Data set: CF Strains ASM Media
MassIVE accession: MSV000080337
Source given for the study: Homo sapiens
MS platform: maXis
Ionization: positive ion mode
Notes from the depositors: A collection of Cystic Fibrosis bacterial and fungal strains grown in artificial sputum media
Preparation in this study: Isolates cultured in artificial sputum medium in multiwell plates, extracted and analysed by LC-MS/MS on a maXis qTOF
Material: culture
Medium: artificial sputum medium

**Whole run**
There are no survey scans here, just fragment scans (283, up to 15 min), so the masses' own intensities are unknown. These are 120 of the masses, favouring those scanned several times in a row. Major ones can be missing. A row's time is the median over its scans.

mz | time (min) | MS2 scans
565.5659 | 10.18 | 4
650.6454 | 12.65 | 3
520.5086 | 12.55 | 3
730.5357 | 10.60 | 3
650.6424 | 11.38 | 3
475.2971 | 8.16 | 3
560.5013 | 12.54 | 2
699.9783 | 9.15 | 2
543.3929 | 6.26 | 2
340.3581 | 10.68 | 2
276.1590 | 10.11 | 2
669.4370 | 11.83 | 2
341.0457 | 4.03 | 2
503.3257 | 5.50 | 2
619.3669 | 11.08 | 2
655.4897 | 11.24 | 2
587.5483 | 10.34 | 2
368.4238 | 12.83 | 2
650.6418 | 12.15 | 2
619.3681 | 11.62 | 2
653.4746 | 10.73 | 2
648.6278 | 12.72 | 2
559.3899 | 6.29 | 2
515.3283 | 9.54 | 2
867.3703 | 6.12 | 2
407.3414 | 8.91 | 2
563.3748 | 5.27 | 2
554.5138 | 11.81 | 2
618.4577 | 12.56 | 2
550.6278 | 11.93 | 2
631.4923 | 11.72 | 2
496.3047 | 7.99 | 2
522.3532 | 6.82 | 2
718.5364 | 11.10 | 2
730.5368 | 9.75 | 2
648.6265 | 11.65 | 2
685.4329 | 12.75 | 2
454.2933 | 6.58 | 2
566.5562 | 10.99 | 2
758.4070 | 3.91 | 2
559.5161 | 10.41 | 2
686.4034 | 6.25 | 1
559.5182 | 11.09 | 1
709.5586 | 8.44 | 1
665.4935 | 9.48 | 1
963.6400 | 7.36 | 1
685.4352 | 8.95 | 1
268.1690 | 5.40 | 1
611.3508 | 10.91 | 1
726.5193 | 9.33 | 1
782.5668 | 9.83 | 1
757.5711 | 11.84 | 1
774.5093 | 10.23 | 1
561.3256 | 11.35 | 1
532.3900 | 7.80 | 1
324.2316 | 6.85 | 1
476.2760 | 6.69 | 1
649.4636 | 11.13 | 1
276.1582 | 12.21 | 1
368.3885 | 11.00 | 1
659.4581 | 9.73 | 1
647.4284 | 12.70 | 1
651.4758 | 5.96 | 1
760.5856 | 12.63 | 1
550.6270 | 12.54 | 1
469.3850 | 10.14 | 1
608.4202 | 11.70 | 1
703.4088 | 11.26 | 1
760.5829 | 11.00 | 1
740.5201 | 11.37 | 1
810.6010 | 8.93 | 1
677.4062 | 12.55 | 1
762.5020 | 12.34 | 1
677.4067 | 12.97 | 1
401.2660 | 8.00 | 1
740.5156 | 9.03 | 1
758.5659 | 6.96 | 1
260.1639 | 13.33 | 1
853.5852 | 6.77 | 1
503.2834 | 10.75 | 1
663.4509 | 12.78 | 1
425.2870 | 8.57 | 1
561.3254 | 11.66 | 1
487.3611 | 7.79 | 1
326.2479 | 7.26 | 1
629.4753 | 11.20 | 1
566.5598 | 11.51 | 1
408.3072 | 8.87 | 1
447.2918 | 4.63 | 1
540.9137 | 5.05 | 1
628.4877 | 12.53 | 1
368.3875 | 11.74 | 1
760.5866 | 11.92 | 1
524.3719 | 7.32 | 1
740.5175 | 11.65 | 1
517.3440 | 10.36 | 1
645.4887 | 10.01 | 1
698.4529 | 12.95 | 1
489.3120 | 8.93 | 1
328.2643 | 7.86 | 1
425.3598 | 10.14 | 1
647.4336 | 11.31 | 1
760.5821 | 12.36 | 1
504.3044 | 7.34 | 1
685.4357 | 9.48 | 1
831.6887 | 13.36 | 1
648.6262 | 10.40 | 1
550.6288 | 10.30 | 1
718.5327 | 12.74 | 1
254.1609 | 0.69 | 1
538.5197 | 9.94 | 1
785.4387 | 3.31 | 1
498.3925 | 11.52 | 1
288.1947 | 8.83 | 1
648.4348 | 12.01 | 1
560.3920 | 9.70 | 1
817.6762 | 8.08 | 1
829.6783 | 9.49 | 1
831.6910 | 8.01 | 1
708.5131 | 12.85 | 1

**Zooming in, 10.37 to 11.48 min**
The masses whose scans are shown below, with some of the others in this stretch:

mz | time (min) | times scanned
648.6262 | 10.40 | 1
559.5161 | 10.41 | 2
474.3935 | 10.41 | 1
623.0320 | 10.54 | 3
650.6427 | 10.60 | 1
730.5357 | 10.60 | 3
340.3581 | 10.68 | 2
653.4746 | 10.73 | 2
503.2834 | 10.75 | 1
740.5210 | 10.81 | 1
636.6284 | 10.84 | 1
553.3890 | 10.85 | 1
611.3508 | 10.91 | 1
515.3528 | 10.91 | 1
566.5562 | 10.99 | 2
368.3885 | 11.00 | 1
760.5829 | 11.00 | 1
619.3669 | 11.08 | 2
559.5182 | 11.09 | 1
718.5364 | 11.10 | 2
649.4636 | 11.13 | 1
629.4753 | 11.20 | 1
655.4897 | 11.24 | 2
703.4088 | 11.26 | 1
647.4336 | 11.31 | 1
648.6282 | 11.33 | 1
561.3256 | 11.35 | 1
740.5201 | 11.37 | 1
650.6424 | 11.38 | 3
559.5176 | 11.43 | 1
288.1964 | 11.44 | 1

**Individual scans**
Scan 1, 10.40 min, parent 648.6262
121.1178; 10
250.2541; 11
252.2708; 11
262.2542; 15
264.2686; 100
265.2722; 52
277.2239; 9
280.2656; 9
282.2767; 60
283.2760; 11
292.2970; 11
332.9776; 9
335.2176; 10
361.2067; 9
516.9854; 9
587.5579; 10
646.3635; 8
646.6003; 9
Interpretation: Cer 18:1;O2/24:1, C42H81NO3, [M+H]+; ceramide by its class-specific fragments.
Fragment ions: 250.2541 = C17H32N+ | 252.2708 = C17H34N+ | 262.2542 = C18H32N+ | 264.2686 = C18H34N+ | 280.2656 = C18H34NO+

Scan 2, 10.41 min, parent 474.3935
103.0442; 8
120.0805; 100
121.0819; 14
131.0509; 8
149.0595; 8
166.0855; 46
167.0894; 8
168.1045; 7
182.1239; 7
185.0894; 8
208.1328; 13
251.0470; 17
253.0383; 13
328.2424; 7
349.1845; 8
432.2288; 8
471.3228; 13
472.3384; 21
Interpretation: Likely formula C30H51NO3 ([M+H]+, ion C30H52NO3+). Likely class: Carboxylic acids and derivatives.
Structure candidates for C30H51NO3 [M+H]+, most likely first: propan-2-yl (2S)-2-(octadecanoylamino)-3-phenylpropanoate, CCCCCCCCCCCCCCCCCC(=O)NC(Cc1ccccc1)C(=O)OC(C)C (0.09) | Phe-C21:0, CCCCCCCCCCCCCCCCCCCCC(=O)NC(Cc1ccccc1)C(=O)O (in silico) (0.05) | not listed (0.86)
Fragment ions: 120.0805 = C8H10N+ | 149.0595 = C9H9O2+ | 166.0855 = C9H12NO2+ | 208.1328 = C12H18NO2+

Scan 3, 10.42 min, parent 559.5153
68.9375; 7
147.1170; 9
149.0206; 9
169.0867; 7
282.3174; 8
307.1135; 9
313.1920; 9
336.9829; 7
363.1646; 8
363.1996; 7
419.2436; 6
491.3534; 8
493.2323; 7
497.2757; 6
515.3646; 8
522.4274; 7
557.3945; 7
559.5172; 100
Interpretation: Tentative composition C34H68N2NaO2+. This ion alone may not settle the call.

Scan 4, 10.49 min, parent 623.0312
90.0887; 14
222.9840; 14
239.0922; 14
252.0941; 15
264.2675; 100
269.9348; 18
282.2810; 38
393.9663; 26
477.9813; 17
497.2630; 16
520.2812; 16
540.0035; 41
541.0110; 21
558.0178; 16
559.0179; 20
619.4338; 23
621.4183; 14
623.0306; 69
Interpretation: Neutral losses: CH2O2 + H2O to 559.0179.

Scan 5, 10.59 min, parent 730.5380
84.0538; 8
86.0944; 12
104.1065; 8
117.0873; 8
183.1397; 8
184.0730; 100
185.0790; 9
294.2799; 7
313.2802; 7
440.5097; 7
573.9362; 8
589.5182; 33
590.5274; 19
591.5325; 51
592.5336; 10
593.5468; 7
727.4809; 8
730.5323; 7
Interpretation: Ion formula C40H77NO8P+; adduct and structure open. Likely class: Glycerophospholipids.
Fragment ions: 104.1065 = C5H14NO+ | 184.0730 = C5H15NO4P+ | 294.2799 = C19H36NO+ | 589.5182 = C38H69O4+ (C2H8NO4P lost) | 590.5274 = C34H73NO4P+ (C6H4O4 lost) | 591.5325 = C38H71O4+ (C2H6NO4P lost) | 730.5323 = precursor

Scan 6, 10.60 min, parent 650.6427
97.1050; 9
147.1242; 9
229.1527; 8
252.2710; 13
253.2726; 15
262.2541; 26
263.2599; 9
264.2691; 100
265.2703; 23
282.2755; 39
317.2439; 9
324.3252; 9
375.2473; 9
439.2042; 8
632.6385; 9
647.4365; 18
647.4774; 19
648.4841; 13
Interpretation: Likely formula C42H83NO3 ([M+H]+, ion C42H84NO3+).

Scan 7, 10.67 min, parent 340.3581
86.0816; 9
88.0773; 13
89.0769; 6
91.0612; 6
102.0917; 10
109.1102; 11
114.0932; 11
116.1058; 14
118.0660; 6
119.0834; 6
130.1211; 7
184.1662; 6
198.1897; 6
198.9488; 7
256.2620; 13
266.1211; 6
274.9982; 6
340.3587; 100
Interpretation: Tentative composition C22H46NO+.

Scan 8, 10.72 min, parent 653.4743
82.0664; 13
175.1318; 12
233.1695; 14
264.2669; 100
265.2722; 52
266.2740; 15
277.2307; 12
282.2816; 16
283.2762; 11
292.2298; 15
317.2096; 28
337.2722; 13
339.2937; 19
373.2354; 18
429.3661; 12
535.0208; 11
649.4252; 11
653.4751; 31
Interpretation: Low-mass fragments fit 82.0664 C5H8N+.

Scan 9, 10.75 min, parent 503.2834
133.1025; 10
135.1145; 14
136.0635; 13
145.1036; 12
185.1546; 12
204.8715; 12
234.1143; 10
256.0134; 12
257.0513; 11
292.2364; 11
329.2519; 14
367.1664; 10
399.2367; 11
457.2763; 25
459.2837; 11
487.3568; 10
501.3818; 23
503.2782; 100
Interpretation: Neutral losses: CH2O2 to 457.2763. Low-mass fragments fit 133.1025 C10H13+.

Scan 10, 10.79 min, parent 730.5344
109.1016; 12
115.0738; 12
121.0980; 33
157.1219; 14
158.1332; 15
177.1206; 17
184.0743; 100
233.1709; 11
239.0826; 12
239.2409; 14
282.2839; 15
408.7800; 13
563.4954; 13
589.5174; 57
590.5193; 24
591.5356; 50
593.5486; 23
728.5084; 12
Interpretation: Tentative composition C40H77NO8P+.
Fragment ions: 109.1016 = C8H13+ | 157.1219 = C9H17O2+ | 239.0826 = C12H16O3P+ | 589.5174 = C38H69O4+ (C2H8NO4P lost) | 591.5356 = C38H71O4+ (C2H6NO4P lost) | 593.5486 = C38H73O4+ (C2H4NO4P lost)

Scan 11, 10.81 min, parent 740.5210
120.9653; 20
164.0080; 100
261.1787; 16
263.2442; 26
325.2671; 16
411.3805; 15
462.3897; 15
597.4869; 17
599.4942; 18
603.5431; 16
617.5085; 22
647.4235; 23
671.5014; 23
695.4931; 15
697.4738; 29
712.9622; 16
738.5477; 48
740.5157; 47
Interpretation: Tentative composition C39H76NNaO8P+. Likely class: Glycerophospholipids.
Fragment ions: 164.0080 = C2H8NNaO4P+ | 411.3805 = C26H51O3+ | 695.4931 = C38H73NaO7P+ (CH3NO lost) | 697.4738 = C37H71NaO8P+ (C2H5N lost) | 740.5157 = precursor

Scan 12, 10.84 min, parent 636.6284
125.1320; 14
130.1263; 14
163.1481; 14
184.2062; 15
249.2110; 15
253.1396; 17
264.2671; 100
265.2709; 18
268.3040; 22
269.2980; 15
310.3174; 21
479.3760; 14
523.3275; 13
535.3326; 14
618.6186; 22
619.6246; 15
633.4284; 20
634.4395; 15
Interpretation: A weak lead: Cer 41:1;O2, C41H81NO3, [M+H]+. Some main peaks are unassigned, so the spectrum may be mixed.

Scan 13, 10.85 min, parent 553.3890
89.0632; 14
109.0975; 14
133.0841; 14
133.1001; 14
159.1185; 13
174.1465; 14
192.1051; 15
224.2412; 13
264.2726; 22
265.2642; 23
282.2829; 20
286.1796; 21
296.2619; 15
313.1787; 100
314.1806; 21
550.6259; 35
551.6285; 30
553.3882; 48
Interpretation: Tentative composition C30H58NaO5S+. This scan alone may not settle the call. Some main peaks are unassigned, so the spectrum may be mixed.

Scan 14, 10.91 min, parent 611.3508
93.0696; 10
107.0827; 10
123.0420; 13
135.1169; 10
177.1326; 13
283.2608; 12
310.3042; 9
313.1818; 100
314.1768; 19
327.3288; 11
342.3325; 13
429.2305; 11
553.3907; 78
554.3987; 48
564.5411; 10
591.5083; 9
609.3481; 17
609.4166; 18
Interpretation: Low-mass fragments fit 135.1169 C10H15+, 93.0696 C7H9+.

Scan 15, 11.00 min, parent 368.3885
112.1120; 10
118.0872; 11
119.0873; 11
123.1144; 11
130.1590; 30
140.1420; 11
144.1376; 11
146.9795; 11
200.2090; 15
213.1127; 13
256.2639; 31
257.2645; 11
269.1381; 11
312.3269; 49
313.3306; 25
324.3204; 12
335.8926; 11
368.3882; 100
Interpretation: Tentative composition C24H50NO+.

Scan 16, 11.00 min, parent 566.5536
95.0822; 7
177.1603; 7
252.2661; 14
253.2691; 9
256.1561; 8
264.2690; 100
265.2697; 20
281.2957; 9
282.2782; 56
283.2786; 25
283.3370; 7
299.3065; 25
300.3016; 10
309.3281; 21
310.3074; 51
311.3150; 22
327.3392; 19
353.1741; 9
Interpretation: Lipid: Cer 18:1;O2/18:0 (C36H71NO3, [M+H]+).
Fragment ions: 264.2690 = C18H34N+ | 282.2782 = C18H36NO+ | 283.3370 = C20H43+

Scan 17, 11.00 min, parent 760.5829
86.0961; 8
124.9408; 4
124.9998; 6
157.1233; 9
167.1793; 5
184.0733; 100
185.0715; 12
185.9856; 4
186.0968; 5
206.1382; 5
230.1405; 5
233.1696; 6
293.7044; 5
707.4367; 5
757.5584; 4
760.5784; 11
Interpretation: [M+H]+ of PC 34:1, C42H82NO8P (rule-based lipid annotation). Only the total of carbons and double bonds is known.
Fragment ions: 86.0961 = C5H12N+ | 124.9998 = C2H6O4P+ | 157.1233 = C9H17O2+ | 167.1793 = C12H23+ | 184.0733 = C5H15NO4P+ | 206.1382 = C9H20NO4+ | 230.1405 = C11H20NO4+ | 760.5784 = precursor

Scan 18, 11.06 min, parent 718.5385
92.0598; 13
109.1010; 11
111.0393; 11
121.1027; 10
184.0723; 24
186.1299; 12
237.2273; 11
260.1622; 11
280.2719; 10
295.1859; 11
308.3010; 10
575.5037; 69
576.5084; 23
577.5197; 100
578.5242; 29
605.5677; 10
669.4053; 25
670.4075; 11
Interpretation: Ion formula C39H77NO8P+; adduct and structure open. Likely class: Glycerophospholipids.
Fragment ions: 109.1010 = C8H13+ | 184.0723 = C5H15NO4P+ | 575.5037 = C37H67O4+ | 577.5197 = C37H69O4+ (C2H8NO4P lost)

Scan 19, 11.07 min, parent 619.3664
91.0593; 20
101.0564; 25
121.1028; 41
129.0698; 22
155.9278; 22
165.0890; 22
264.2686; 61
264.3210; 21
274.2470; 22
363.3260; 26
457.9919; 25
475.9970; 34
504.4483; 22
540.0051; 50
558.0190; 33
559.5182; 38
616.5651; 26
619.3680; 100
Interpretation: Low-mass fragments fit 129.0698 C10H9+.

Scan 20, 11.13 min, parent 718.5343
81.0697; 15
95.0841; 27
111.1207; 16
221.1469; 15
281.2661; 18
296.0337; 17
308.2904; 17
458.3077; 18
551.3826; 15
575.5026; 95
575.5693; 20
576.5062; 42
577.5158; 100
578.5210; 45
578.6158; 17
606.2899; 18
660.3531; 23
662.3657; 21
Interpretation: Tentative composition C39H77NO8P+.

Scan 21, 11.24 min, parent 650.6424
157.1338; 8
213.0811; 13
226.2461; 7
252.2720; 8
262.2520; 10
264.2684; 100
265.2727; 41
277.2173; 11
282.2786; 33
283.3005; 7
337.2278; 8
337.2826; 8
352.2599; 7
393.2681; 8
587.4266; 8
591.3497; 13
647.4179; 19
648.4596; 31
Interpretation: Lipid: Cer 18:1;O2/24:0 (C42H83NO3, [M+H]+).
Fragment ions: 262.2520 = C18H32N+ | 264.2684 = C18H34N+ | 277.2173 = C18H29O2+ | 282.2786 = C18H36NO+ | 283.3005 = C19H39O+

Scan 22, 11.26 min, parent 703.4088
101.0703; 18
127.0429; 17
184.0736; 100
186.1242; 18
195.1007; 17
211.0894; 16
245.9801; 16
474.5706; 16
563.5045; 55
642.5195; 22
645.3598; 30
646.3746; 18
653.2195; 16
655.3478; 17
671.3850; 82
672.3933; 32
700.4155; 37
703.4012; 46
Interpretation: Neutral losses: CH4O to 671.3850. Low-mass fragments fit 101.0703 C4H9N2O+.

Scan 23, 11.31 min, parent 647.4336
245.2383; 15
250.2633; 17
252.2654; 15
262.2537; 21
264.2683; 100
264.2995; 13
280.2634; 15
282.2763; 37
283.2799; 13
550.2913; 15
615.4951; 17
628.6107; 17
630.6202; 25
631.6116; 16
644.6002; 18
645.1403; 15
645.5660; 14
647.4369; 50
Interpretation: Unassigned.

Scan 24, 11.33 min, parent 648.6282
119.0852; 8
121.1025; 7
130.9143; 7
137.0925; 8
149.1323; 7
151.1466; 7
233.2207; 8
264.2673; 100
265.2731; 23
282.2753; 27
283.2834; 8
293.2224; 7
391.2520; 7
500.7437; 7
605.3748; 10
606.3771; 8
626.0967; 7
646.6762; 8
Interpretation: Probably Cer 42:2;O2, C42H81NO3, as [M+H]+.
Fragment ions: 119.0852 = C9H11+ | 121.1025 = C9H13+ | 149.1323 = C11H17+ | 264.2673 = C18H34N+

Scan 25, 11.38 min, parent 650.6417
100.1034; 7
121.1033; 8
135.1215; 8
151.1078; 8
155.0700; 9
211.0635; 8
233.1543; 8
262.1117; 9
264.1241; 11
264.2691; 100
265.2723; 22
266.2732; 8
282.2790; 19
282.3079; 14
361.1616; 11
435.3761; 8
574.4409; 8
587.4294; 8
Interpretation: Cer 18:1;O2/24:0, C42H83NO3, [M+H]+; ceramide by its class-specific fragments.
Fragment ions: 155.0700 = C8H11O3+ | 264.2691 = C18H34N+ | 282.2790 = C18H36NO+

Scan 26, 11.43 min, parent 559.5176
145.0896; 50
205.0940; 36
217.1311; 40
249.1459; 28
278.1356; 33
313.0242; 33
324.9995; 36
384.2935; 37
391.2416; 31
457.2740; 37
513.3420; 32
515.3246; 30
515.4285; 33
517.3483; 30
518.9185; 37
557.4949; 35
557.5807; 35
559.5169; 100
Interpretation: Tentative composition C34H68N2NaO2+. This ion alone may not settle the call. Some main peaks are unassigned, so the spectrum may be mixed.

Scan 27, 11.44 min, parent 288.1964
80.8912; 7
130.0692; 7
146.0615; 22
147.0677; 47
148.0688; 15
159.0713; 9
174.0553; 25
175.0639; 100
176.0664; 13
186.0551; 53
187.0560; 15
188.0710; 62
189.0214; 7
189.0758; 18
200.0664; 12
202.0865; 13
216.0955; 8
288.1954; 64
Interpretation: Ion formula C18H26NO2+; adduct and structure open. This scan alone may not settle the call.
Fragment ions: 174.0553 = C10H8NO2+ (C8H18 lost) | 188.0710 = C11H10NO2+ (C7H16 lost) | 202.0865 = C12H12NO2+ (C6H14 lost) | 288.1954 = precursor

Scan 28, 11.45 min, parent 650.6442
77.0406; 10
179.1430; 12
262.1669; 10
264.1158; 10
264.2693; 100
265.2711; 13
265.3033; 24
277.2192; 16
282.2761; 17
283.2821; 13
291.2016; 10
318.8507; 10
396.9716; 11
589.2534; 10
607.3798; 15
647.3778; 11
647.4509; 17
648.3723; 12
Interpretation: The fragments point to ceramide: Cer 18:1;O2/24:0, C42H83NO3, [M+H]+. Double-bond positions are not determined.
Fragment ions: 179.1430 = C12H19O+ | 264.2693 = C18H34N+

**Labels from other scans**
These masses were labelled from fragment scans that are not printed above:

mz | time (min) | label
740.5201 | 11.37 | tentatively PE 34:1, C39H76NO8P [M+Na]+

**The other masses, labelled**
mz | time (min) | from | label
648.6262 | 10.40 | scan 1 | Cer 18:1;O2/24:1, C42H81NO3 [M+H]+
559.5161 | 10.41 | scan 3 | tentatively C34H68N2NaO2+
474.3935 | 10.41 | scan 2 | probably C30H51NO3 [M+H]+
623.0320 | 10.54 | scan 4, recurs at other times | unassigned (perhaps background, or a peak's tail)
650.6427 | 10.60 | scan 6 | probably C42H83NO3 [M+H]+
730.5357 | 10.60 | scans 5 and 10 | C40H77NO8P+
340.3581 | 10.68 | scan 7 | tentatively C22H46NO+
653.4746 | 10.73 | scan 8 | unassigned
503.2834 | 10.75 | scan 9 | unassigned
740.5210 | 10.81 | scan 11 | tentatively C39H76NNaO8P+
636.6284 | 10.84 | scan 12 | tentatively Cer 41:1;O2, C41H81NO3 [M+H]+ (the spectrum may be mixed)
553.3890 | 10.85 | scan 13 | tentatively C30H58NaO5S+ (the spectrum may be mixed)
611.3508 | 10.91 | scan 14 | unassigned
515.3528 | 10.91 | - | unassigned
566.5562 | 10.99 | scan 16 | Cer 18:1;O2/18:0, C36H71NO3 [M+H]+
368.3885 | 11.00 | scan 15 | tentatively C24H50NO+
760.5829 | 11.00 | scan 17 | PC 34:1, C42H82NO8P [M+H]+
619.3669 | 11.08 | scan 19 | unassigned
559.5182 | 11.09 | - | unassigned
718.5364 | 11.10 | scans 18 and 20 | C39H77NO8P+
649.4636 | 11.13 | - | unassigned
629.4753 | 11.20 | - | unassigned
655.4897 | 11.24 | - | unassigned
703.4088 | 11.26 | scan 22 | unassigned
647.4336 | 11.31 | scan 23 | unassigned
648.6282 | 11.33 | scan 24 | likely Cer 42:2;O2, C42H81NO3 [M+H]+
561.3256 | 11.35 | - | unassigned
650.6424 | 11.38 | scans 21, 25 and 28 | Cer 18:1;O2/24:0, C42H83NO3 [M+H]+
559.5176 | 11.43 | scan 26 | tentatively C34H68N2NaO2+ (the spectrum may be mixed)
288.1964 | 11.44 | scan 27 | probably C18H26NO2+